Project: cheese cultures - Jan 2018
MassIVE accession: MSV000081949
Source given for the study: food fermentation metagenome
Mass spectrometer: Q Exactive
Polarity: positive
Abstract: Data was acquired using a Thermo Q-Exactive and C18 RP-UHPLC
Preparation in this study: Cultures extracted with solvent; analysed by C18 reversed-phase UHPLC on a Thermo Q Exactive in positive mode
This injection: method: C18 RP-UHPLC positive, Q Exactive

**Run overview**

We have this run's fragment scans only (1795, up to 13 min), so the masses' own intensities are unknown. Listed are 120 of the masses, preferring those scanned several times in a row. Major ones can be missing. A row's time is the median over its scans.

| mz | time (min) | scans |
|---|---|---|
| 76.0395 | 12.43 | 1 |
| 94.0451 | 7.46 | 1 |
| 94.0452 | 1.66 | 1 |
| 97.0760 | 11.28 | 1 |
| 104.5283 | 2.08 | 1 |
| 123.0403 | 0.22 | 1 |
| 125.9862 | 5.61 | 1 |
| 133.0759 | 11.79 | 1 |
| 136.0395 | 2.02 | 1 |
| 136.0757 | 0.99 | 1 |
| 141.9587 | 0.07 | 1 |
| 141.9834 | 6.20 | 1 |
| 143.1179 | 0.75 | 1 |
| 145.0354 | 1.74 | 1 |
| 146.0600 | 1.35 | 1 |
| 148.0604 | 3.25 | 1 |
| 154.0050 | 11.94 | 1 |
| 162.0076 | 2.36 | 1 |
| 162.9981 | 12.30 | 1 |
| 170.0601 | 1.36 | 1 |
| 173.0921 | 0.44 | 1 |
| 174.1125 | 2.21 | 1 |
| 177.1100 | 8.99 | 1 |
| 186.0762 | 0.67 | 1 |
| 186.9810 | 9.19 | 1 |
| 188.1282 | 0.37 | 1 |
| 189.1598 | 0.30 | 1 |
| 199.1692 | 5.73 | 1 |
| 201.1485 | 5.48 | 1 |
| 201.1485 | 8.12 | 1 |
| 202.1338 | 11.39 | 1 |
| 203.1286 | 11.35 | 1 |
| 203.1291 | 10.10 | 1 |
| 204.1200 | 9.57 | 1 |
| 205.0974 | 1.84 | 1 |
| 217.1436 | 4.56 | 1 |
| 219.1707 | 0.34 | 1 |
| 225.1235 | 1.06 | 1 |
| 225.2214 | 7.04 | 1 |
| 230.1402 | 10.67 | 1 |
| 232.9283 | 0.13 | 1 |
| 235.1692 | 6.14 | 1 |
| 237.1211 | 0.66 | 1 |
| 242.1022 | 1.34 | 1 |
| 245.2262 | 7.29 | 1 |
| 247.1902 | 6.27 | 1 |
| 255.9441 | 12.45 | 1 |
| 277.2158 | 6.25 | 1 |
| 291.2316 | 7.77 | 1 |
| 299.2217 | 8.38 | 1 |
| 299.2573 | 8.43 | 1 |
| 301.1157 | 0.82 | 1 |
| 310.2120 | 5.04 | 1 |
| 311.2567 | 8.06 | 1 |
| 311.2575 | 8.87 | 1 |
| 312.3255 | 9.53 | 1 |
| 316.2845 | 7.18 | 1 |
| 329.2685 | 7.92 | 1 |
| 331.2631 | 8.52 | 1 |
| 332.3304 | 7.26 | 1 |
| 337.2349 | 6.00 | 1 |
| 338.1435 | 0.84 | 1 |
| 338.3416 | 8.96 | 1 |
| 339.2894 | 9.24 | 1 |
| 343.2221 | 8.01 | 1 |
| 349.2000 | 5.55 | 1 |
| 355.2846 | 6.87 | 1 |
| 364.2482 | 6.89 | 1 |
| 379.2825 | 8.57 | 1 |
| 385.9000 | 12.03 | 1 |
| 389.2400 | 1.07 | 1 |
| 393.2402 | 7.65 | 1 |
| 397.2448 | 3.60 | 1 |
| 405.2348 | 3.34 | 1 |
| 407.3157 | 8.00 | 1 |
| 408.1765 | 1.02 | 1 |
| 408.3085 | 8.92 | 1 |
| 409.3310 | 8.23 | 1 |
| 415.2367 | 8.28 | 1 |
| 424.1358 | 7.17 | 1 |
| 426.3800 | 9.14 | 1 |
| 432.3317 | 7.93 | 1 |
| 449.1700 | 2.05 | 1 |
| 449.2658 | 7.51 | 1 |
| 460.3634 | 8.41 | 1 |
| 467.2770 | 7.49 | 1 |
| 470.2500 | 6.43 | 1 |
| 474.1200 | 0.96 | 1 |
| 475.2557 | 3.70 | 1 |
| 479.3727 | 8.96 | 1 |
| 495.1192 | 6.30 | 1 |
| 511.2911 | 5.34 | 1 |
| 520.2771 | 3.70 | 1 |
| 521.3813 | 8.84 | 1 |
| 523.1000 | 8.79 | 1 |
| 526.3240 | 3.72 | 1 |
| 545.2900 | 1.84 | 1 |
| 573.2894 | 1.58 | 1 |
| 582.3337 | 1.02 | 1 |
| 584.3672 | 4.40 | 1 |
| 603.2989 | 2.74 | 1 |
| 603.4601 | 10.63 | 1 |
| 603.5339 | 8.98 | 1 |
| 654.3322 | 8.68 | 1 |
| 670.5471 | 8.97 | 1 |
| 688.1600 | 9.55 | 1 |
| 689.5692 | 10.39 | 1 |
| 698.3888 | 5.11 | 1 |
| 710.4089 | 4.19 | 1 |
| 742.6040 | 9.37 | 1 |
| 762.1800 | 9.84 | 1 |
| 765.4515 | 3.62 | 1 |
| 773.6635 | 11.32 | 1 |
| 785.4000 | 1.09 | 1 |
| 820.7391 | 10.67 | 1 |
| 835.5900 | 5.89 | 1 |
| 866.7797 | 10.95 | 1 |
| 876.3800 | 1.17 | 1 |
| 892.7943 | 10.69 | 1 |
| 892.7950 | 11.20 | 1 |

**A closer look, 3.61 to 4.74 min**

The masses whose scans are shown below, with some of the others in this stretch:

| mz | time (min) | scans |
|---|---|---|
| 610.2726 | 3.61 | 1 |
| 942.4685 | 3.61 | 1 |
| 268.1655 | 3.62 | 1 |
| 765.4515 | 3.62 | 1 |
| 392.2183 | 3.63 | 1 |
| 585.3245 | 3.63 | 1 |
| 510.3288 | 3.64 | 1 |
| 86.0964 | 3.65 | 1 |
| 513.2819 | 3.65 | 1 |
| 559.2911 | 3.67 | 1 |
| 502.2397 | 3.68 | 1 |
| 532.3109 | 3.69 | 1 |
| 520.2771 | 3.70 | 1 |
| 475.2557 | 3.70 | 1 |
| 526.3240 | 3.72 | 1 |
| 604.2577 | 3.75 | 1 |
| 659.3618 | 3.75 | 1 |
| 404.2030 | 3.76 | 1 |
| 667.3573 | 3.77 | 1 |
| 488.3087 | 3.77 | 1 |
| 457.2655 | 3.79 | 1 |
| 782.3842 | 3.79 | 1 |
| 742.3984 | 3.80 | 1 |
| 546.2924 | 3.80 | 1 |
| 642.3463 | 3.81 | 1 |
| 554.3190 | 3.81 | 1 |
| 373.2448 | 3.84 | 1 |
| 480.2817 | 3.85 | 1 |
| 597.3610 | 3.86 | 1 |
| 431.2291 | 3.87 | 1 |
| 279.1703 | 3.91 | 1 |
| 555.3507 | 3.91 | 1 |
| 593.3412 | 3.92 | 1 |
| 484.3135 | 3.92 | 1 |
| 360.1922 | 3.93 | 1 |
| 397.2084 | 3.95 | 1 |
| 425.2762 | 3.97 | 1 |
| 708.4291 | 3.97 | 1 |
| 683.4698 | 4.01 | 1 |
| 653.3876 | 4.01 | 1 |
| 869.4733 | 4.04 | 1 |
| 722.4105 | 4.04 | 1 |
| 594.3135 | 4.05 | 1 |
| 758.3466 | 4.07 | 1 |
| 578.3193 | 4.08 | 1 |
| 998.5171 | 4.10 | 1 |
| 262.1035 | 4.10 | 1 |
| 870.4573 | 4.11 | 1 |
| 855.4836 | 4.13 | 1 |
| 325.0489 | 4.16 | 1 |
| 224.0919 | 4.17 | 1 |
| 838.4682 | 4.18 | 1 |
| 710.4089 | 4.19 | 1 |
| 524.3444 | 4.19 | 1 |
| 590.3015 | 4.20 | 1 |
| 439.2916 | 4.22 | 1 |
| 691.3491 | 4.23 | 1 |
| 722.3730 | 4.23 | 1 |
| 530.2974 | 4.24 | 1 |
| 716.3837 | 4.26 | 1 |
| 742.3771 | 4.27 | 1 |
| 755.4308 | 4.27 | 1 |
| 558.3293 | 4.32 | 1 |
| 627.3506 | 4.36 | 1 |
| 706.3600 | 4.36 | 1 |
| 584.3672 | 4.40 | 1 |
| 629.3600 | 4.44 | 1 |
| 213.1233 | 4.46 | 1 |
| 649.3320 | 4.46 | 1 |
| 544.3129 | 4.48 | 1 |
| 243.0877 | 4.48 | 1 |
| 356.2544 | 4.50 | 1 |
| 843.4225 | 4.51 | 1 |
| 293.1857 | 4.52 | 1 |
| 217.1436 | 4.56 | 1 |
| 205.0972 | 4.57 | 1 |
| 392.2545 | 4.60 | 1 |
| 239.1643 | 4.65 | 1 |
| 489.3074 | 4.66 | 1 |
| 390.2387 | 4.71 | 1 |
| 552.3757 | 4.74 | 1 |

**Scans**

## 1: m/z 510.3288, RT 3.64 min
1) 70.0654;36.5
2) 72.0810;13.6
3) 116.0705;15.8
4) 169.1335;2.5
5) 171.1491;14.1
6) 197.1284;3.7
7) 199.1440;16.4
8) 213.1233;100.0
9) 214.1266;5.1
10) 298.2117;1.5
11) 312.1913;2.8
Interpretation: Likely CC(C)C(N)C(=O)NC(C(=O)NC(C(=O)N1CCCC1C(=O)N1CCCC1C(=O)O)C(C)C)C(C)C or a close isomer (C25H43N5O6, [M+H]+). Class: Polypeptides.
Annotated peaks:
70.0654 C4H8N+
72.0810 C4H10N+
116.0705 C5H10NO2+
171.1491 C9H19N2O+
199.1440 C10H19N2O2+
213.1233 C10H17N2O3+

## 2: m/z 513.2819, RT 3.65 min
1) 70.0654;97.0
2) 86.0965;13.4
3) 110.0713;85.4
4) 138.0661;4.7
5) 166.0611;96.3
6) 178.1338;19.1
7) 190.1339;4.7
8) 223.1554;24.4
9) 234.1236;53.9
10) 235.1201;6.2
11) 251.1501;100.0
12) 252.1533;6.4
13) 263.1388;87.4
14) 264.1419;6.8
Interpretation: C26H37N6O5+; most likely C26H36N6O5 as [M+H]+. No structure assigned. Class: Polypeptides.
Candidates for C26H36N6O5 [M+H]+, with the chance of each:
Angiotensin I/II (5-8), CCC(C)C(N)C(=O)NC(Cc1cnc[nH]1)C(=O)N1CCCC1C(=O)NC(Cc1ccccc1)C(=O)O, p=0.34
CC(C)CC(N)C(=O)NC(Cc1cnc[nH]1)C(=O)N1CCCC1C(=O)NC(Cc1ccccc1)C(=O)O (in silico), p=0.11
something else, p=0.55
Annotated peaks:
70.0654 C4H8N+
86.0965 C5H12N+
110.0713 C5H8N3+
138.0661 C6H8N3O+
166.0611 C7H8N3O2+
178.1338 C10H16N3+
190.1339 C11H16N3+
223.1554 C11H19N4O+
234.1236 C12H16N3O2+
251.1501 C12H19N4O2+
263.1388 C14H19N2O3+

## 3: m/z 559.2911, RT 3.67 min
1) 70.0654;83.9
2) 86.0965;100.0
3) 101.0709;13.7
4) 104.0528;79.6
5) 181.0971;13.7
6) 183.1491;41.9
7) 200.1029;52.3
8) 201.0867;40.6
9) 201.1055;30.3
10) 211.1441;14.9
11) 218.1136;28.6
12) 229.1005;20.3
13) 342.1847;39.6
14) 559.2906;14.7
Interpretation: C24H43N6O7S+; most likely C24H42N6O7S as [M+H]+. No structure assigned. Class: Polypeptides.
Candidates for C24H42N6O7S [M+H]+, with the chance of each:
CCC(C)C(NC(=O)C1CCCN1C(=O)C(N)CCSC)C(=O)NC(CCC(N)=O)C(=O)NC(C)C(=O)O, p=0.29
CSCCC(N)C(=O)N1CCCC1C(=O)NC(CC(C)C)C(=O)NC(CCC(N)=O)C(=O)NC(C)C(=O)O (in silico), p=0.05
something else, p=0.66
Annotated peaks:
70.0654 C4H8N+
86.0965 C5H12N+
101.0709 C4H9N2O+
104.0528 C4H10NS+
181.0971 C9H13N2O2+
183.1491 C10H19N2O+
200.1029 C8H14N3O3+
201.0867 C8H13N2O4+
201.1055 C9H17N2OS+
211.1441 C11H19N2O2+
218.1136 C8H16N3O4+
342.1847 C16H28N3O3S+
559.2906 C24H43N6O7S+ precursor

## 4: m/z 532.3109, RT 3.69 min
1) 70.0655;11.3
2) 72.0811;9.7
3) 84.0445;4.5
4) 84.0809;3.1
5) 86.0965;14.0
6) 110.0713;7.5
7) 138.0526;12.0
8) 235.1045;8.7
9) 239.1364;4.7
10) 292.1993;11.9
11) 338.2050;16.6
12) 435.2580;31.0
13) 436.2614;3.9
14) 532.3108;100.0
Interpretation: Comes out with scan 1, and together they fit one molecule, C25H43N5O6, as [M+H]+ there and [M+Na]+ here. That would make the ion C25H43N5NaO6+.
Annotated peaks:
70.0655 C4H8N+
72.0811 C4H10N+
84.0445 C4H6NO+
84.0809 C5H10N+
86.0965 C5H12N+
110.0713 C5H8N3+
138.0526 C5H9NNaO2+
239.1364 C10H20N2NaO3+
292.1993 C14H27N3NaO2+
435.2580 C20H36N4NaO5+
532.3108 C25H43N5NaO6+ precursor

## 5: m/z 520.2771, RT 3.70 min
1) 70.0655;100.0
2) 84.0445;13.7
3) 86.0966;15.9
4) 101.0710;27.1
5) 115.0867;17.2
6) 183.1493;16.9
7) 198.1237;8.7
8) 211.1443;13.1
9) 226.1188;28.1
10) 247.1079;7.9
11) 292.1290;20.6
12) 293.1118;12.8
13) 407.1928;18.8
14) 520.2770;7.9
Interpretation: C25H38N5O7+; most likely C25H37N5O7 as [M+H]+. No structure assigned.
Annotated peaks:
70.0655 C4H8N+
84.0445 C4H6NO+
86.0966 C5H12N+
101.0710 C4H9N2O+
115.0867 C5H11N2O+
183.1493 C10H19N2O+
198.1237 C9H16N3O2+
211.1443 C11H19N2O2+
226.1188 C10H16N3O3+
247.1079 C13H15N2O3+
292.1290 C14H18N3O4+
293.1118 C12H15N5O4+•
407.1928 C19H27N4O6+
520.2770 C25H38N5O7+ precursor

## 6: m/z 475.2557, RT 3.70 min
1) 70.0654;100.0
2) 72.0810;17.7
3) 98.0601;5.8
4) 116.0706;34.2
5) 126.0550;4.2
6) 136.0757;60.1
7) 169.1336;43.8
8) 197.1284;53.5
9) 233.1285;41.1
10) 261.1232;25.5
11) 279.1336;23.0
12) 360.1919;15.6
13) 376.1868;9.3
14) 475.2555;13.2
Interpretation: C24H35N4O6+; most likely C24H34N4O6 as [M+H]+. No structure assigned. Class: Polypeptides.
Candidates for C24H34N4O6 [M+H]+, with the chance of each:
CC(C)C(N)C(=O)N1CCCC1C(=O)NC(Cc1ccc(O)cc1)C(=O)N1CCCC1C(=O)O (in silico), p=0.22
something else, p=0.78
Annotated peaks:
70.0654 C4H8N+
72.0810 C4H10N+
98.0601 C5H8NO+
116.0706 C5H10NO2+
126.0550 C6H8NO2+
136.0757 C8H10NO+
169.1336 C9H17N2O+
197.1284 C10H17N2O2+
233.1285 C13H17N2O2+
261.1232 C14H17N2O3+
279.1336 C14H19N2O4+
360.1919 C19H26N3O4+
376.1868 C19H26N3O5+
475.2555 C24H35N4O6+ precursor

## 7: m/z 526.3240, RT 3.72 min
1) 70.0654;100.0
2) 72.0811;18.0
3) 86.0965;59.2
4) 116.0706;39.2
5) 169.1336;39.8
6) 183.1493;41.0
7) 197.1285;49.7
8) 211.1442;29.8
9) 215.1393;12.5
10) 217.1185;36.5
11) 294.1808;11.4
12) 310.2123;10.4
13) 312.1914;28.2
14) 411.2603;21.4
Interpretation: C25H44N5O7+; most likely C25H43N5O7 as [M+H]+. No structure assigned. Class: Polypeptides.
Annotated peaks:
70.0654 C4H8N+
72.0811 C4H10N+
86.0965 C5H12N+
116.0706 C5H10NO2+
169.1336 C9H17N2O+
183.1493 C10H19N2O+
197.1285 C10H17N2O2+
211.1442 C11H19N2O2+
215.1393 C10H19N2O3+
217.1185 C9H17N2O4+
294.1808 C15H24N3O3+
310.2123 C16H28N3O3+
312.1914 C15H26N3O4+
411.2603 C20H35N4O5+

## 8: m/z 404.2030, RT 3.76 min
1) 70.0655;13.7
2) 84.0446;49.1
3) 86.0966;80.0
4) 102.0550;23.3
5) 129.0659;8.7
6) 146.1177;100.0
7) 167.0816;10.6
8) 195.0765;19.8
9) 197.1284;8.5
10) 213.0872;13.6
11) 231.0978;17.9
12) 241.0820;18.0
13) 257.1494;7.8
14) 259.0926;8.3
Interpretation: C17H30N3O8+; most likely C17H29N3O8 as [M+H]+. No structure assigned. Class: Polypeptides.
Candidates for C17H29N3O8 [M+H]+, with the chance of each:
COC(=O)C(CC(C)C)NC(=O)C(CCC(=O)O)NC(=O)C(N)CCC(=O)O (in silico), p=0.16
CCC(C)C(NC(=O)C(CCC(=O)O)NC(=O)C(N)CCC(=O)O)C(=O)OC (in silico), p=0.04
something else, p=0.80
Annotated peaks:
70.0655 C4H8N+
84.0446 C4H6NO+
86.0966 C5H12N+
102.0550 C4H8NO2+
129.0659 C5H9N2O2+
146.1177 C7H16NO2+
167.0816 C8H11N2O2+
195.0765 C9H11N2O3+
197.1284 C10H17N2O2+
213.0872 C9H13N2O4+
231.0978 C9H15N2O5+
241.0820 C10H13N2O5+
257.1494 C12H21N2O4+
259.0926 C10H15N2O6+

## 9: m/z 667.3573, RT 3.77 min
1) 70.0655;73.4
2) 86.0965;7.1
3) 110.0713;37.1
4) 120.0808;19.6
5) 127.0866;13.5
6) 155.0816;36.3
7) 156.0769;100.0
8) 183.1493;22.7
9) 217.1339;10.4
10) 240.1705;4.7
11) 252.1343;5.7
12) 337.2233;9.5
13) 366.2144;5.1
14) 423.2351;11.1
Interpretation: C33H47N8O7+; most likely C33H46N8O7 as [M+H]+. No structure assigned. Class: Polypeptides.
Annotated peaks:
70.0655 C4H8N+
86.0965 C5H12N+
110.0713 C5H8N3+
120.0808 C8H10N+
127.0866 C6H11N2O+
155.0816 C7H11N2O2+
156.0769 C6H10N3O2+
183.1493 C10H19N2O+
217.1339 C13H17N2O+
240.1705 C12H22N3O2+
252.1343 C12H18N3O3+
366.2144 C17H28N5O4+
423.2351 C19H31N6O5+

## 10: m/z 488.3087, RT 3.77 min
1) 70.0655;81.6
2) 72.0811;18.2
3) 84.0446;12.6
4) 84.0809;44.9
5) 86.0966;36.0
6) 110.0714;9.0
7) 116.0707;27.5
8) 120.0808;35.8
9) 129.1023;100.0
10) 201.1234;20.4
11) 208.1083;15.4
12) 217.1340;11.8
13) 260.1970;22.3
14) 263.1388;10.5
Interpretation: C22H42N5O7+; most likely C22H41N5O7 as [M+H]+. No structure assigned.
Annotated peaks:
70.0655 C4H8N+
72.0811 C4H10N+
84.0446 C4H6NO+
84.0809 C5H10N+
86.0966 C5H12N+
110.0714 C5H8N3+
116.0707 C5H10NO2+
120.0808 C8H10N+
129.1023 C6H13N2O+
201.1234 C9H17N2O3+
208.1083 C10H14N3O2+
217.1340 C13H17N2O+
260.1970 C12H26N3O3+
263.1388 C14H19N2O3+

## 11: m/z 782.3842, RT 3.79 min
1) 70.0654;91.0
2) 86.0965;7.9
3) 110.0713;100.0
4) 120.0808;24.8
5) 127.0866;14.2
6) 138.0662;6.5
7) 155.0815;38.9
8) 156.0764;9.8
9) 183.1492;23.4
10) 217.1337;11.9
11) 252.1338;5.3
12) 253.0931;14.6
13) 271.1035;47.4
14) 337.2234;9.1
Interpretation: C37H52N9O10+; most likely C37H51N9O10 as [M+H]+. No structure assigned. Class: Polypeptides.
Annotated peaks:
70.0654 C4H8N+
86.0965 C5H12N+
110.0713 C5H8N3+
120.0808 C8H10N+
127.0866 C6H11N2O+
138.0662 C6H8N3O+
155.0815 C7H11N2O2+
156.0764 C6H10N3O2+
183.1492 C10H19N2O+
217.1337 C13H17N2O+
252.1338 C12H18N3O3+
253.0931 C10H13N4O4+

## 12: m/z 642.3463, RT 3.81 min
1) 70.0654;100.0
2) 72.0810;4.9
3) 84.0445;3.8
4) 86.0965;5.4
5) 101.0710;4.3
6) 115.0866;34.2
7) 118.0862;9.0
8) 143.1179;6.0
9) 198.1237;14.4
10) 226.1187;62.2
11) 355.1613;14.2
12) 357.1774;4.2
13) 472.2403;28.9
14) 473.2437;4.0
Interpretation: C28H48N7O10+; most likely C28H47N7O10 as [M+H]+. No structure assigned.
Annotated peaks:
70.0654 C4H8N+
72.0810 C4H10N+
86.0965 C5H12N+
101.0710 C4H9N2O+
115.0866 C5H11N2O+
118.0862 C5H12NO2+
143.1179 C7H15N2O+
198.1237 C9H16N3O2+
226.1187 C10H16N3O3+
357.1774 C15H25N4O6+
472.2403 C20H34N5O8+

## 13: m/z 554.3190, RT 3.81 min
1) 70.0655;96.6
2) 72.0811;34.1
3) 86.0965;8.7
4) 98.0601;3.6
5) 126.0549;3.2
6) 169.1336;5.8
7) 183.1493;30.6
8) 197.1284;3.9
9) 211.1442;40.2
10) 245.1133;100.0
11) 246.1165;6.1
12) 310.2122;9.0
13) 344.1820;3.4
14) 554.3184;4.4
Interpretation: C26H44N5O8+; most likely C26H43N5O8 as [M+H]+. No structure assigned. Class: Polypeptides.
Annotated peaks:
70.0655 C4H8N+
72.0811 C4H10N+
86.0965 C5H12N+
169.1336 C9H17N2O+
183.1493 C10H19N2O+
211.1442 C11H19N2O2+
245.1133 C10H17N2O5+
310.2122 C16H28N3O3+
554.3184 C26H44N5O8+ precursor

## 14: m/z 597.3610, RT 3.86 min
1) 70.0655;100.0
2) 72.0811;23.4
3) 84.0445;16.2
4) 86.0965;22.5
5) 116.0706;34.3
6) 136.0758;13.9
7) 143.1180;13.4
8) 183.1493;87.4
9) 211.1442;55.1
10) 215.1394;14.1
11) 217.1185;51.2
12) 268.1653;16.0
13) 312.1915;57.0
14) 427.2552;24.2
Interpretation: C28H49N6O8+; most likely C28H48N6O8 as [M+H]+. No structure assigned. Class: Polypeptides.
Annotated peaks:
70.0655 C4H8N+
72.0811 C4H10N+
84.0445 C4H6NO+
86.0965 C5H12N+
116.0706 C5H10NO2+
136.0758 C8H10NO+
143.1180 C7H15N2O+
183.1493 C10H19N2O+
211.1442 C11H19N2O2+
215.1394 C10H19N2O3+
217.1185 C9H17N2O4+
268.1653 C13H22N3O3+
312.1915 C15H26N3O4+
427.2552 C20H35N4O6+

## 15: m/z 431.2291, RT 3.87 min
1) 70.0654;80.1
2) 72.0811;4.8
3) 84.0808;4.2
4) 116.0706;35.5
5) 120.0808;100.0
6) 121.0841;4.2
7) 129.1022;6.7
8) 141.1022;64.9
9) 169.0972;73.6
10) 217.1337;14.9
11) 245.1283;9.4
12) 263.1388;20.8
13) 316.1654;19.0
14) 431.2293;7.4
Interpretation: C22H31N4O5+; most likely C22H30N4O5 as [M+H]+. No structure assigned. Class: Polypeptides.
Candidates for C22H30N4O5 [M+H]+, with the chance of each:
CC(N)C(=O)N1CCCC1C(=O)NC(Cc1ccccc1)C(=O)N1CCCC1C(=O)O (in silico), p=0.22
something else, p=0.78
Annotated peaks:
70.0654 C4H8N+
72.0811 C4H10N+
84.0808 C5H10N+
116.0706 C5H10NO2+
120.0808 C8H10N+
129.1022 C6H13N2O+
141.1022 C7H13N2O+
169.0972 C8H13N2O2+
217.1337 C13H17N2O+
245.1283 C14H17N2O2+
263.1388 C14H19N2O3+
316.1654 C17H22N3O3+
431.2293 C22H31N4O5+ precursor

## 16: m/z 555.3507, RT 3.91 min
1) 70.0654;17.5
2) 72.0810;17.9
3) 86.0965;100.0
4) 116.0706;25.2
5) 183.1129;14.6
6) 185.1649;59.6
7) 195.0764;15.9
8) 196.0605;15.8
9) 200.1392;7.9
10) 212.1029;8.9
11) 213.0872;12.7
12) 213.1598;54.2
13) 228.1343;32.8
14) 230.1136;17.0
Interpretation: C26H47N6O7+; most likely C26H46N6O7 as [M+H]+. No structure assigned. Class: Polypeptides.
Annotated peaks:
70.0654 C4H8N+
72.0810 C4H10N+
86.0965 C5H12N+
116.0706 C5H10NO2+
183.1129 C9H15N2O2+
185.1649 C10H21N2O+
195.0764 C9H11N2O3+
196.0605 C9H10NO4+
200.1392 C9H18N3O2+
212.1029 C9H14N3O3+
213.0872 C9H13N2O4+
213.1598 C11H21N2O2+
228.1343 C10H18N3O3+
230.1136 C9H16N3O4+

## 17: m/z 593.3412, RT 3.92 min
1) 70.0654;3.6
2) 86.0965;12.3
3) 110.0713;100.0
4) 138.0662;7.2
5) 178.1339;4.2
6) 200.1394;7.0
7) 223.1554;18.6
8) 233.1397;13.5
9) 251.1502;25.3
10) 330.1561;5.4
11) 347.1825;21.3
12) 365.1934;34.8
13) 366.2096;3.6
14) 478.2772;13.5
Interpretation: C27H45N8O7+; most likely C27H44N8O7 as [M+H]+. No structure assigned. Class: Polypeptides.
Annotated peaks:
86.0965 C5H12N+
110.0713 C5H8N3+
138.0662 C6H8N3O+
178.1339 C10H16N3+
200.1394 C9H18N3O2+
223.1554 C11H19N4O+
233.1397 C12H17N4O+
251.1502 C12H19N4O2+
365.1934 C16H25N6O4+
478.2772 C22H36N7O5+

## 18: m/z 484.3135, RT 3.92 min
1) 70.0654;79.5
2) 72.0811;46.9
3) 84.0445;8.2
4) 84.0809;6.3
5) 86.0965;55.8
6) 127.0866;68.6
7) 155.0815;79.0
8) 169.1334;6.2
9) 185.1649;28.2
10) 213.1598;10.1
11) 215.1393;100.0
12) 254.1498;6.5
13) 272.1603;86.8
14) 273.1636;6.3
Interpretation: C23H42N5O6+; most likely C23H41N5O6 as [M+H]+. No structure assigned. Class: Polypeptides.
Candidates for C23H41N5O6 [M+H]+, with the chance of each:
CC(C)CC(NC(=O)C(N)C(C)C)C(=O)NCC(=O)N1CCCC1C(=O)NC(C(=O)O)C(C)C, p=0.47
CCC(C)C(NC(=O)C(N)C(C)C)C(=O)NCC(=O)N1CCCC1C(=O)NC(C(=O)O)C(C)C (in silico), p=0.04
CCC(C)C(N)C(=O)NC(C(=O)NCC(=O)N1CCCC1C(=O)NC(C(=O)O)C(C)C)C(C)C (in silico), p=0.04
something else, p=0.45
Annotated peaks:
70.0654 C4H8N+
72.0811 C4H10N+
84.0445 C4H6NO+
84.0809 C5H10N+
86.0965 C5H12N+
127.0866 C6H11N2O+
155.0815 C7H11N2O2+
169.1334 C9H17N2O+
185.1649 C10H21N2O+
213.1598 C11H21N2O2+
215.1393 C10H19N2O3+
254.1498 C12H20N3O3+
272.1603 C12H22N3O4+

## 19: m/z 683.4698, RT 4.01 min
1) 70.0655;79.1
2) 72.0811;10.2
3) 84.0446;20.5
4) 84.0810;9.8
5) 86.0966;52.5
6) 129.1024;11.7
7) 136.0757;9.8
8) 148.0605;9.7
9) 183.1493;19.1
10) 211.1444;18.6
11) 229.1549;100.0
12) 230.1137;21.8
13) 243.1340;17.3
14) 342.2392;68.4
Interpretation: The ion is C34H63N6O8+.
Annotated peaks:
70.0655 C4H8N+
72.0811 C4H10N+
84.0446 C4H6NO+
84.0810 C5H10N+
86.0966 C5H12N+
129.1024 C6H13N2O+
136.0757 C8H10NO+
148.0605 C5H10NO4+
183.1493 C10H19N2O+
211.1444 C11H19N2O2+
229.1549 C11H21N2O3+
230.1137 C9H16N3O4+
243.1340 C11H19N2O4+
342.2392 C17H32N3O4+

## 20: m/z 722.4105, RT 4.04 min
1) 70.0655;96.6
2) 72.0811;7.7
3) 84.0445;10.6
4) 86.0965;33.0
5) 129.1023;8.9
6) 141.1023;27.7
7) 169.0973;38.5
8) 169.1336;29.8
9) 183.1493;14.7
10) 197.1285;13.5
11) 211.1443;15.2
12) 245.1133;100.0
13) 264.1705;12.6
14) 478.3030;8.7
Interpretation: C34H56N7O10+; most likely C34H55N7O10 as [M+H]+. No structure assigned.
Candidates for C34H55N7O10 [M+H]+, with the chance of each:
CC(C)CC(NC(=O)C1CCCN1C(=O)C(C)N)C(=O)N1CCCC1C(=O)NC(C(=O)N1CCCC1C(=O)NC(CCC(=O)O)C(=O)O)C(C)C (in silico), p=0.17
something else, p=0.83
Annotated peaks:
70.0655 C4H8N+
72.0811 C4H10N+
84.0445 C4H6NO+
86.0965 C5H12N+
129.1023 C6H13N2O+
141.1023 C7H13N2O+
169.0973 C8H13N2O2+
169.1336 C9H17N2O+
183.1493 C10H19N2O+
197.1285 C10H17N2O2+
211.1443 C11H19N2O2+
245.1133 C10H17N2O5+
264.1705 C14H22N3O2+

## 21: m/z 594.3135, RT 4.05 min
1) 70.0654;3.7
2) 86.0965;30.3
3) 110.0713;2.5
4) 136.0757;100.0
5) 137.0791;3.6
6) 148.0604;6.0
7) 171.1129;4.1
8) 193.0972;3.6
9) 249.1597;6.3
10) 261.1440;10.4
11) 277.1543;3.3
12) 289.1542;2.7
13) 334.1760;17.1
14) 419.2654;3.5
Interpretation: C28H44N5O9+; most likely C28H43N5O9 as [M+H]+. No structure assigned. Class: Polypeptides.
Annotated peaks:
86.0965 C5H12N+
136.0757 C8H10NO+
148.0604 C5H10NO4+
171.1129 C8H15N2O2+
249.1597 C14H21N2O2+
261.1440 C11H21N2O5+
334.1760 C17H24N3O4+

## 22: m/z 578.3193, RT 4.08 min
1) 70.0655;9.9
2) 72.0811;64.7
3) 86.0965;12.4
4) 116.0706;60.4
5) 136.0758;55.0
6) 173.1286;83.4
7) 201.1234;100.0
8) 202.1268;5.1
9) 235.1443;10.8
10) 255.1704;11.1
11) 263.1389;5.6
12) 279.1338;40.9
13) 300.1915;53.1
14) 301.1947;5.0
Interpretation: The ion is C28H44N5O8+. Class: Carboxylic acids and derivatives.
Annotated peaks:
70.0655 C4H8N+
72.0811 C4H10N+
86.0965 C5H12N+
116.0706 C5H10NO2+
136.0758 C8H10NO+
173.1286 C8H17N2O2+
201.1234 C9H17N2O3+
235.1443 C13H19N2O2+
255.1704 C13H23N2O3+
263.1389 C14H19N2O3+
279.1338 C14H19N2O4+
300.1915 C14H26N3O4+

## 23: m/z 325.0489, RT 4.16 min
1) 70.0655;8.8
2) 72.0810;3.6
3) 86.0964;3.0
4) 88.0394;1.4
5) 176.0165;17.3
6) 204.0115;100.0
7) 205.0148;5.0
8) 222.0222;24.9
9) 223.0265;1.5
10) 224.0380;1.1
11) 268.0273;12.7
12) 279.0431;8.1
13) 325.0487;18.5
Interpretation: C13H13N2O6S+; most likely C13H12N2O6S as [M+H]+. No structure assigned. Class: Carboxylic acids and derivatives.
Annotated peaks:
70.0655 C4H8N+
176.0165 C9H6NOS+
204.0115 C10H6NO2S+
222.0222 C10H8NO3S+
268.0273 C11H10NO5S+
279.0431 C12H11N2O4S+
325.0487 C13H13N2O6S+ precursor

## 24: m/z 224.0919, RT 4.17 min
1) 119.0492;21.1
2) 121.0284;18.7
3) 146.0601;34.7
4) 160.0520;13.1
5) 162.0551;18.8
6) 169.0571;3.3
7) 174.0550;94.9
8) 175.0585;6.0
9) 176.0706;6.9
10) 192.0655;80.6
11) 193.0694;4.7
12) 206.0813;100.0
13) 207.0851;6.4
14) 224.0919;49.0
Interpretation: C11H14NO4+; most likely C11H13NO4 as [M+H]+. No structure assigned.
Candidates for C11H13NO4 [M+H]+, with the chance of each:
COC(=O)C1=CNC2OCC3(O)C=CC1C23, p=0.23
COC(=O)C(CO)N=Cc1ccc(O)cc1, p=0.09
COC(=O)C(CO)N=Cc1ccccc1O, p=0.05
something else, p=0.63
Annotated peaks:
119.0492 C8H7O+
121.0284 C7H5O2+
146.0601 C9H8NO+
160.0520 C10H8O2+•
162.0551 C9H8NO2+
174.0550 C10H8NO2+
176.0706 C10H10NO2+
192.0655 C10H10NO3+
206.0813 C11H12NO3+
224.0919 C11H14NO4+ precursor

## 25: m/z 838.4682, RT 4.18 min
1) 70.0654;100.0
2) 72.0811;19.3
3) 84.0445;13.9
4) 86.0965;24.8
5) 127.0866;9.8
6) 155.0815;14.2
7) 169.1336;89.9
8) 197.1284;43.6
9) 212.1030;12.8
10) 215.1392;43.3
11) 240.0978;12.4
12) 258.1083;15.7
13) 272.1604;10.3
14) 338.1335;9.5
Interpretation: C38H64N9O12+; most likely C38H60N8O12 as [M+NH4]+. No structure assigned.
Candidates for C38H60N8O12 [M+NH4]+, with the chance of each:
CC(C)CC(NC(=O)C(NC(=O)C1CCCN1C(=O)C(CCC(=O)O)NC(=O)C1CCC(=O)N1)C(C)C)C(=O)NCC(=O)N1CCCC1C(=O)NC(C(=O)O)C(C)C (in silico), p=0.21
something else, p=0.79
Annotated peaks:
70.0654 C4H8N+
72.0811 C4H10N+
84.0445 C4H6NO+
86.0965 C5H12N+
127.0866 C6H11N2O+
155.0815 C7H11N2O2+
169.1336 C9H17N2O+
197.1284 C10H17N2O2+
212.1030 C9H14N3O3+
215.1392 C10H19N2O3+
240.0978 C10H14N3O4+
258.1083 C10H16N3O5+
272.1604 C12H22N3O4+

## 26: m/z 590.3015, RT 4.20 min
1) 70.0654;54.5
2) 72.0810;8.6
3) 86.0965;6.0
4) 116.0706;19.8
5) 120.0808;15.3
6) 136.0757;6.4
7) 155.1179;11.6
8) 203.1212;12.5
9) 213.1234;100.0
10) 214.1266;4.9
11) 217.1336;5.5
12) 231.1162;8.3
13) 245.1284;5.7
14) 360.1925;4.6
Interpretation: C29H44N5O6S+; most likely C29H43N5O6S as [M+H]+. No structure assigned. Class: Polypeptides.
Candidates for C29H43N5O6S [M+H]+, with the chance of each:
CSCCC(NC(=O)C(N)C(C)C)C(=O)NC(Cc1ccccc1)C(=O)N1CCCC1C(=O)N1CCCC1C(=O)O (in silico), p=0.15
something else, p=0.85
Annotated peaks:
70.0654 C4H8N+
72.0810 C4H10N+
86.0965 C5H12N+
116.0706 C5H10NO2+
120.0808 C8H10N+
136.0757 C8H10NO+
155.1179 C8H15N2O+
203.1212 C9H19N2OS+
213.1234 C10H17N2O3+
217.1336 C13H17N2O+
245.1284 C14H17N2O2+

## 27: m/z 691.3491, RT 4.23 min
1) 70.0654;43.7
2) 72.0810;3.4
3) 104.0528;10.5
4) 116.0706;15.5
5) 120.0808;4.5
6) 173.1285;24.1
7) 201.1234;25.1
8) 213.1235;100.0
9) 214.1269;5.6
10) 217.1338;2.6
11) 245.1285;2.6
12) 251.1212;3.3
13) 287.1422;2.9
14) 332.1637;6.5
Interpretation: The ion is C33H51N6O8S+. Class: Polypeptides.
Annotated peaks:
70.0654 C4H8N+
104.0528 C4H10NS+
116.0706 C5H10NO2+
120.0808 C8H10N+
173.1285 C8H17N2O2+
201.1234 C9H17N2O3+
213.1235 C10H17N2O3+

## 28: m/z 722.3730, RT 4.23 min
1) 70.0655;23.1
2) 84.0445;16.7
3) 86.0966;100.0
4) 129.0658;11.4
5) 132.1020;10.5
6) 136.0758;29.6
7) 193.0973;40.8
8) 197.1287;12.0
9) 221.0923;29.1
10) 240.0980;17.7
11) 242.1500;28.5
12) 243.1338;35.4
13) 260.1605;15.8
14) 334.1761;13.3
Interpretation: C33H52N7O11+; most likely C33H51N7O11 as [M+H]+. No structure assigned. Class: Carboxylic acids and derivatives.
Annotated peaks:
70.0655 C4H8N+
84.0445 C4H6NO+
86.0966 C5H12N+
129.0658 C5H9N2O2+
132.1020 C6H14NO2+
136.0758 C8H10NO+
193.0973 C10H13N2O2+
197.1287 C10H17N2O2+
221.0923 C11H13N2O3+
240.0980 C10H14N3O4+
242.1500 C11H20N3O3+
243.1338 C11H19N2O4+
260.1605 C11H22N3O4+

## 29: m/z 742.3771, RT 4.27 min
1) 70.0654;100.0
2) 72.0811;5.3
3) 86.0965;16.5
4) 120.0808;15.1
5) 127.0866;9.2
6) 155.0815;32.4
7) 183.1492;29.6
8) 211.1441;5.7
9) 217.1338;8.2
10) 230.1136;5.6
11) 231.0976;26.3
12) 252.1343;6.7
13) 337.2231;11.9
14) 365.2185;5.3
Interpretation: C36H52N7O10+; most likely C36H51N7O10 as [M+H]+. No structure assigned.
Annotated peaks:
70.0654 C4H8N+
72.0811 C4H10N+
86.0965 C5H12N+
120.0808 C8H10N+
127.0866 C6H11N2O+
155.0815 C7H11N2O2+
183.1492 C10H19N2O+
211.1441 C11H19N2O2+
217.1338 C13H17N2O+
230.1136 C9H16N3O4+
231.0976 C9H15N2O5+
252.1343 C12H18N3O3+

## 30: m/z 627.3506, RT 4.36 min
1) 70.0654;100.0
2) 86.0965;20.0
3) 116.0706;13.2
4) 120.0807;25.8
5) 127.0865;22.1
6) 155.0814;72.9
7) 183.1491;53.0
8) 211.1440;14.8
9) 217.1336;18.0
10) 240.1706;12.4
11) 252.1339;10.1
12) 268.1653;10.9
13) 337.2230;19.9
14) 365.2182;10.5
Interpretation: C32H47N6O7+; most likely C32H46N6O7 as [M+H]+. No structure assigned. Class: Polypeptides.
Candidates for C32H46N6O7 [M+H]+, with the chance of each:
CC(C)CC(NC(=O)C1CCCN1C(=O)CNC(=O)C1CCCN1C(=O)C(N)Cc1ccccc1)C(=O)N1CCCC1C(=O)O (in silico), p=0.07
CCC(C)C(NC(=O)C1CCCN1C(=O)CNC(=O)C1CCCN1C(=O)C(N)Cc1ccccc1)C(=O)N1CCCC1C(=O)O (in silico), p=0.03
something else, p=0.90
Annotated peaks:
70.0654 C4H8N+
86.0965 C5H12N+
116.0706 C5H10NO2+
120.0807 C8H10N+
127.0865 C6H11N2O+
155.0814 C7H11N2O2+
183.1491 C10H19N2O+
211.1440 C11H19N2O2+
217.1336 C13H17N2O+
240.1706 C12H22N3O2+
252.1339 C12H18N3O3+
268.1653 C13H22N3O3+
365.2182 C18H29N4O4+

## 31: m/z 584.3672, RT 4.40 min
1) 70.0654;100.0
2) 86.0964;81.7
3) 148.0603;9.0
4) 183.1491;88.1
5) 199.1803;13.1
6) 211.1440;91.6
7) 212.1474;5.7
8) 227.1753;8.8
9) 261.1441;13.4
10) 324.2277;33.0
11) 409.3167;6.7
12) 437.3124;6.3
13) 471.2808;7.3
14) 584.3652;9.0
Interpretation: C28H50N5O8+; most likely C28H49N5O8 as [M+H]+. No structure assigned. Class: Polypeptides.
Annotated peaks:
70.0654 C4H8N+
86.0964 C5H12N+
148.0603 C5H10NO4+
183.1491 C10H19N2O+
199.1803 C11H23N2O+
211.1440 C11H19N2O2+
227.1753 C12H23N2O2+
261.1441 C11H21N2O5+
324.2277 C17H30N3O3+
471.2808 C22H39N4O7+
584.3652 C28H50N5O8+ precursor

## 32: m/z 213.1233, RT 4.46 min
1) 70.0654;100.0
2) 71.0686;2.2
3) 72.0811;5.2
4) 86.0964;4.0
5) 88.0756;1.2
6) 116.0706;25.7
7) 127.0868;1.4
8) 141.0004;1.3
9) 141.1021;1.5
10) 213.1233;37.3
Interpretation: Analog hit: H-Pro-Val-OH | CC(C)C(NC(=O)C1CCCN1)C(=O)O | [M+H]+ | delta -2.0157 | -H2. Likely C10H16N2O3, observed as [M+H]+. Most simply two fewer hydrogens (one more ring or double bond), position undetermined. The link is tentative.
Annotated peaks:
70.0654 C4H8N+
72.0811 C4H10N+
86.0964 C5H12N+
116.0706 C5H10NO2+
127.0868 C6H11N2O+
141.1021 C7H13N2O+
213.1233 C10H17N2O3+ precursor

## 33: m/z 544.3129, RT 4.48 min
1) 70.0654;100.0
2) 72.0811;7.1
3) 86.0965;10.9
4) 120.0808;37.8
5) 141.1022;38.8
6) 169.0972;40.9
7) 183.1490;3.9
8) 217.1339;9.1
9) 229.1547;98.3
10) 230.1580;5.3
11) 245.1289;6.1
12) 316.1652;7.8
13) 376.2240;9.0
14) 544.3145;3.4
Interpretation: C28H42N5O6+; most likely C28H41N5O6 as [M+H]+. No structure assigned. Class: Polypeptides.
Candidates for C28H41N5O6 [M+H]+, with the chance of each:
CC(C)CC(NC(=O)C1CCCN1C(=O)C(Cc1ccccc1)NC(=O)C1CCCN1C(=O)C(C)N)C(=O)O (in silico), p=0.06
CCC(C)C(NC(=O)C1CCCN1C(=O)C(Cc1ccccc1)NC(=O)C1CCCN1C(=O)C(C)N)C(=O)O (in silico), p=0.06
something else, p=0.88
Annotated peaks:
70.0654 C4H8N+
72.0811 C4H10N+
86.0965 C5H12N+
120.0808 C8H10N+
141.1022 C7H13N2O+
169.0972 C8H13N2O2+
217.1339 C13H17N2O+
229.1547 C11H21N2O3+
245.1289 C14H17N2O2+
316.1652 C17H22N3O3+
376.2240 C20H30N3O4+
544.3145 C28H42N5O6+ precursor

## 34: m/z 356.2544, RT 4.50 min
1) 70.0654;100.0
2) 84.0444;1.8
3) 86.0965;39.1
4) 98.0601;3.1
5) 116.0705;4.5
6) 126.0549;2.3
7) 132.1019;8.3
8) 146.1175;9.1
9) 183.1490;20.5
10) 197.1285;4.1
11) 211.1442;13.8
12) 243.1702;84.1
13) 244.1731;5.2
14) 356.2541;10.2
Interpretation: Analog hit: diprotin A | CCC(C)C(N)C(=O)N1CCCC1C(=O)NC(C(=O)O)C(C)CC | [M+H]+ | delta +14.0157 | +CH2. Likely C18H33N3O4, observed as [M+H]+. Suggests one more CH2 (methylated form or homolog).
Annotated peaks:
70.0654 C4H8N+
84.0444 C4H6NO+
86.0965 C5H12N+
98.0601 C5H8NO+
116.0705 C5H10NO2+
126.0549 C6H8NO2+
132.1019 C6H14NO2+
146.1175 C7H16NO2+
183.1490 C10H19N2O+
211.1442 C11H19N2O2+
243.1702 C12H23N2O3+
356.2541 C18H34N3O4+ precursor

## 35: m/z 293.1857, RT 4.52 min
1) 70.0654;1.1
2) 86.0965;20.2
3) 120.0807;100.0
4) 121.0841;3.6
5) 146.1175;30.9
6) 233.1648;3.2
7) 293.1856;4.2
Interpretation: C16H25N2O3+; most likely C16H24N2O3 as [M+H]+. No structure assigned. Class: Carboxylic acids and derivatives.
Candidates for C16H24N2O3 [M+H]+, with the chance of each:
COC(=O)C(CC(C)C)NC(=O)C(N)Cc1ccccc1, p=0.46
COC(=O)C(Cc1ccccc1)NC(=O)C(N)CC(C)C, p=0.07
CCC(C)C(NC(=O)C(N)Cc1ccccc1)C(=O)OC (in silico), p=0.03
something else, p=0.44
Annotated peaks:
86.0965 C5H12N+
120.0807 C8H10N+
146.1175 C7H16NO2+
293.1856 C16H25N2O3+ precursor

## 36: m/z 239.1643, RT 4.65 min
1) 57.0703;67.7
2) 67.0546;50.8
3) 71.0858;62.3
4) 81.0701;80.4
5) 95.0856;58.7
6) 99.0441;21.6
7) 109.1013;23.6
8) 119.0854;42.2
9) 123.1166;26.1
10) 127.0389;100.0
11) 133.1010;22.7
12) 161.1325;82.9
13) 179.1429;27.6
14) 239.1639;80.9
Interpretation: The ion is C14H23O3+.
Annotated peaks:
57.0703 C4H9+
67.0546 C5H7+
71.0858 C5H11+
81.0701 C6H9+
95.0856 C7H11+
99.0441 C5H7O2+
109.1013 C8H13+
119.0854 C9H11+
123.1166 C9H15+
127.0389 C6H7O3+
133.1010 C10H13+
161.1325 C12H17+
179.1429 C12H19O+
239.1639 C14H23O3+ precursor

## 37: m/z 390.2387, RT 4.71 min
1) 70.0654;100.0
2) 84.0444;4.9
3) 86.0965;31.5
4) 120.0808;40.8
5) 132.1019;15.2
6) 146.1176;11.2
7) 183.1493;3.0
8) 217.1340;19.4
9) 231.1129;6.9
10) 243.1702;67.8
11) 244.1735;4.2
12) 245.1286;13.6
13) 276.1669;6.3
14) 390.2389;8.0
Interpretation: C21H32N3O4+; most likely C21H31N3O4 as [M+H]+. No structure assigned. Class: Polypeptides.
Candidates for C21H31N3O4 [M+H]+, with the chance of each:
COC(=O)C(CC(C)C)NC(=O)C1CCCN1C(=O)C(N)Cc1ccccc1 (in silico), p=0.12
CCC(C)C(NC(=O)C1CCCN1C(=O)C(N)Cc1ccccc1)C(=O)OC (in silico), p=0.06
something else, p=0.82
Annotated peaks:
70.0654 C4H8N+
84.0444 C4H6NO+
86.0965 C5H12N+
120.0808 C8H10N+
132.1019 C6H14NO2+
146.1176 C7H16NO2+
217.1340 C13H17N2O+
231.1129 C13H15N2O2+
243.1702 C12H23N2O3+
245.1286 C14H17N2O2+
390.2389 C21H32N3O4+ precursor

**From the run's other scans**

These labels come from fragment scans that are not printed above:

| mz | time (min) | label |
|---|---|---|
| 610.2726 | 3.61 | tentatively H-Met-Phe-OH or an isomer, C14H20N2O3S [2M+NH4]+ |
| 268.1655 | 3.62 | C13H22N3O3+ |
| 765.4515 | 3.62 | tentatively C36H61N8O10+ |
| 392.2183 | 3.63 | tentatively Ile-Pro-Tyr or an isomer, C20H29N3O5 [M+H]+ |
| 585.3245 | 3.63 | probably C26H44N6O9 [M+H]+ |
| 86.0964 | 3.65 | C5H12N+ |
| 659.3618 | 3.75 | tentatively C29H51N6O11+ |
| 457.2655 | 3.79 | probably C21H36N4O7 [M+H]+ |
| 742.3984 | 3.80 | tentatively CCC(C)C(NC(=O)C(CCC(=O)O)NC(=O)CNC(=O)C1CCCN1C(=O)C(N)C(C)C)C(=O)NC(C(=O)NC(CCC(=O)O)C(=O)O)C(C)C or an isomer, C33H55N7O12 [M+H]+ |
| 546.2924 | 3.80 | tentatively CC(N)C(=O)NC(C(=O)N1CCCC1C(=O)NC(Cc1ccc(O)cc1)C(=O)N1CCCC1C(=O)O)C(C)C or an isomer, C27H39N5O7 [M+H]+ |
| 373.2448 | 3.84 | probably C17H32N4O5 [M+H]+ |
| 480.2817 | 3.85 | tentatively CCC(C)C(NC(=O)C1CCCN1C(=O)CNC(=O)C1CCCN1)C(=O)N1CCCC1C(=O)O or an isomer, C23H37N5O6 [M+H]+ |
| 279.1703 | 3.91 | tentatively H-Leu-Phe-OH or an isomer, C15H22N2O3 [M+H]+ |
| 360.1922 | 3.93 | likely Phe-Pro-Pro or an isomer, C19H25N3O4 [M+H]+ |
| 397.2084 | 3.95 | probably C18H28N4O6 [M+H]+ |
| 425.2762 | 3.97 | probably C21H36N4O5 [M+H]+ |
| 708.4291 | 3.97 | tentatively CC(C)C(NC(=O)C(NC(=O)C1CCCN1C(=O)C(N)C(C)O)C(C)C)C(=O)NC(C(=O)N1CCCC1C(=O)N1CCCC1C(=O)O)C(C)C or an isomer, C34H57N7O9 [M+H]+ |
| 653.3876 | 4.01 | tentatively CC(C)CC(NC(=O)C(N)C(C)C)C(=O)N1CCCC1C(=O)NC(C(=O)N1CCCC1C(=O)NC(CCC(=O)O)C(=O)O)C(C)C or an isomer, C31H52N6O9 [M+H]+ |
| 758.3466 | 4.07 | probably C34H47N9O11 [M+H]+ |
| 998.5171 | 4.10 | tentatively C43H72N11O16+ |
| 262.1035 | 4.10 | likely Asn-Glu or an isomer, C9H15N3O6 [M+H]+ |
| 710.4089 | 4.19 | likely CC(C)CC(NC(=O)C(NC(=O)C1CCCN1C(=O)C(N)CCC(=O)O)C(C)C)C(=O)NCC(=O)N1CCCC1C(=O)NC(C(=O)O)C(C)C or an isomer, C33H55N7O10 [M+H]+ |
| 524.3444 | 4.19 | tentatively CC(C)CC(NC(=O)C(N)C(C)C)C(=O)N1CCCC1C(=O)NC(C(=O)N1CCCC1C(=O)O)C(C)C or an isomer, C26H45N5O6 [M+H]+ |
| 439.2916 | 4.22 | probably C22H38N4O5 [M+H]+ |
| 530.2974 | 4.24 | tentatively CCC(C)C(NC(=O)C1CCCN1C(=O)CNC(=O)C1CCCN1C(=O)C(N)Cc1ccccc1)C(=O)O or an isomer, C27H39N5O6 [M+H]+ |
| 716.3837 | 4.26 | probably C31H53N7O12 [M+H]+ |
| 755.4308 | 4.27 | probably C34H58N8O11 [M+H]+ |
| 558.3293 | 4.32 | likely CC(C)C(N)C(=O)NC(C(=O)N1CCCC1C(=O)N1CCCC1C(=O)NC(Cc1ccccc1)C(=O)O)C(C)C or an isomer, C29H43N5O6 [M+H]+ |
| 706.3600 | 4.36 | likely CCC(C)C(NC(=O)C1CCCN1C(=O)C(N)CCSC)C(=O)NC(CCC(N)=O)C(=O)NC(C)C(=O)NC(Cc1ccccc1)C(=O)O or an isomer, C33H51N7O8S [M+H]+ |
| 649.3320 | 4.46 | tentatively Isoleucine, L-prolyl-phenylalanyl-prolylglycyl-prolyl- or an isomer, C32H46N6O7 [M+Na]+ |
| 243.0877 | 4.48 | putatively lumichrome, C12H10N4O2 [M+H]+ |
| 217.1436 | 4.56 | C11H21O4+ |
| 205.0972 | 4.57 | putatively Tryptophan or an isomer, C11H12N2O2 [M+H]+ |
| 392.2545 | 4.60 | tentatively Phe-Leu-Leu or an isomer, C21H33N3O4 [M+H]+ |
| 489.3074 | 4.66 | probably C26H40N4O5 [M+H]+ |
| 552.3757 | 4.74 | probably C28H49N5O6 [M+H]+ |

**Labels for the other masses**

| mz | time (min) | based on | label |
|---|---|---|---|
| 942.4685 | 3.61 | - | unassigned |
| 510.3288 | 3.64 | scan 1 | likely CC(C)C(N)C(=O)NC(C(=O)NC(C(=O)N1CCCC1C(=O)N1CCCC1C(=O)O)C(C)C)C(C)C or an isomer, C25H43N5O6 [M+H]+ |
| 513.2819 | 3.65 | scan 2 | probably C26H36N6O5 [M+H]+ |
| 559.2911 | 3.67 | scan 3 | probably C24H42N6O7S [M+H]+ |
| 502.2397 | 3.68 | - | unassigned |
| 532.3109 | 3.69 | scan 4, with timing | probably [M+Na]+ of the molecule that gives 510.3288 (C25H43N5O6) |
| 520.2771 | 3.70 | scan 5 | probably C25H37N5O7 [M+H]+ |
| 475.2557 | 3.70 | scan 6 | probably C24H34N4O6 [M+H]+ |
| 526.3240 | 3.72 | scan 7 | probably C25H43N5O7 [M+H]+ |
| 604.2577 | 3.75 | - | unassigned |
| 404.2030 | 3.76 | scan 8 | probably C17H29N3O8 [M+H]+ |
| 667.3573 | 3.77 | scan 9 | probably C33H46N8O7 [M+H]+ |
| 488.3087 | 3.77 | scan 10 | probably C22H41N5O7 [M+H]+ |
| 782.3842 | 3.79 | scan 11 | probably C37H51N9O10 [M+H]+ |
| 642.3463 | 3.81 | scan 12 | probably C28H47N7O10 [M+H]+ |
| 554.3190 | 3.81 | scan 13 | probably C26H43N5O8 [M+H]+ |
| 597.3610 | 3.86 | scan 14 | probably C28H48N6O8 [M+H]+ |
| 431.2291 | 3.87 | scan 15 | probably C22H30N4O5 [M+H]+ |
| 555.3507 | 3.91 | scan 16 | probably C26H46N6O7 [M+H]+ |
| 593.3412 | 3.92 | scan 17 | probably C27H44N8O7 [M+H]+ |
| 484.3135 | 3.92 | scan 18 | probably C23H41N5O6 [M+H]+ |
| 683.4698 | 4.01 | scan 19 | C34H63N6O8+ |
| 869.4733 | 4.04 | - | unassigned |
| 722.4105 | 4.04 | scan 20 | probably C34H55N7O10 [M+H]+ |
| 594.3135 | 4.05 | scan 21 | probably C28H43N5O9 [M+H]+ |
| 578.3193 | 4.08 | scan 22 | C28H44N5O8+ |
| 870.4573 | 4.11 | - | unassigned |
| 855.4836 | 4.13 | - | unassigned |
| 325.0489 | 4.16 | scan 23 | probably C13H12N2O6S [M+H]+ |
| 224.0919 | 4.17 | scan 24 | probably C11H13NO4 [M+H]+ |
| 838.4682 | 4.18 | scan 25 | probably C38H60N8O12 [M+NH4]+ |
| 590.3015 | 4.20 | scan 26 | probably C29H43N5O6S [M+H]+ |
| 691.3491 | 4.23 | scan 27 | C33H51N6O8S+ |
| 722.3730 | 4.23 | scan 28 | probably C33H51N7O11 [M+H]+ |
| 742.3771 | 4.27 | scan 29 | probably C36H51N7O10 [M+H]+ |
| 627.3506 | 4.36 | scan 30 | probably C32H46N6O7 [M+H]+ |
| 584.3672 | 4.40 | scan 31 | probably C28H49N5O8 [M+H]+ |
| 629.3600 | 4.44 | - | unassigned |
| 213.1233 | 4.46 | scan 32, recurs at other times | probably C10H16N2O3 [M+H]+ (perhaps background, or a peak's tail) |
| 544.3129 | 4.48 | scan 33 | probably C28H41N5O6 [M+H]+ |
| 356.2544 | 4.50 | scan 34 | probably C18H33N3O4 [M+H]+ |
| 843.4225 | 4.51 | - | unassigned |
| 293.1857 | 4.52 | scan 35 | probably C16H24N2O3 [M+H]+ |
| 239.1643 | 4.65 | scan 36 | C14H23O3+ |
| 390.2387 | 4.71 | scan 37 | probably C21H31N3O4 [M+H]+ |

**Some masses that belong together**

- At 3.64 min, 2 masses probably come from one molecule, likely CC(C)C(N)C(=O)NC(C(=O)NC(C(=O)N1CCCC1C(=O)N1CCCC1C(=O)O)C(C)C)C(C)C or an isomer (C25H43N5O6): 510.3288 [M+H]+ and 532.3109 [M+Na]+.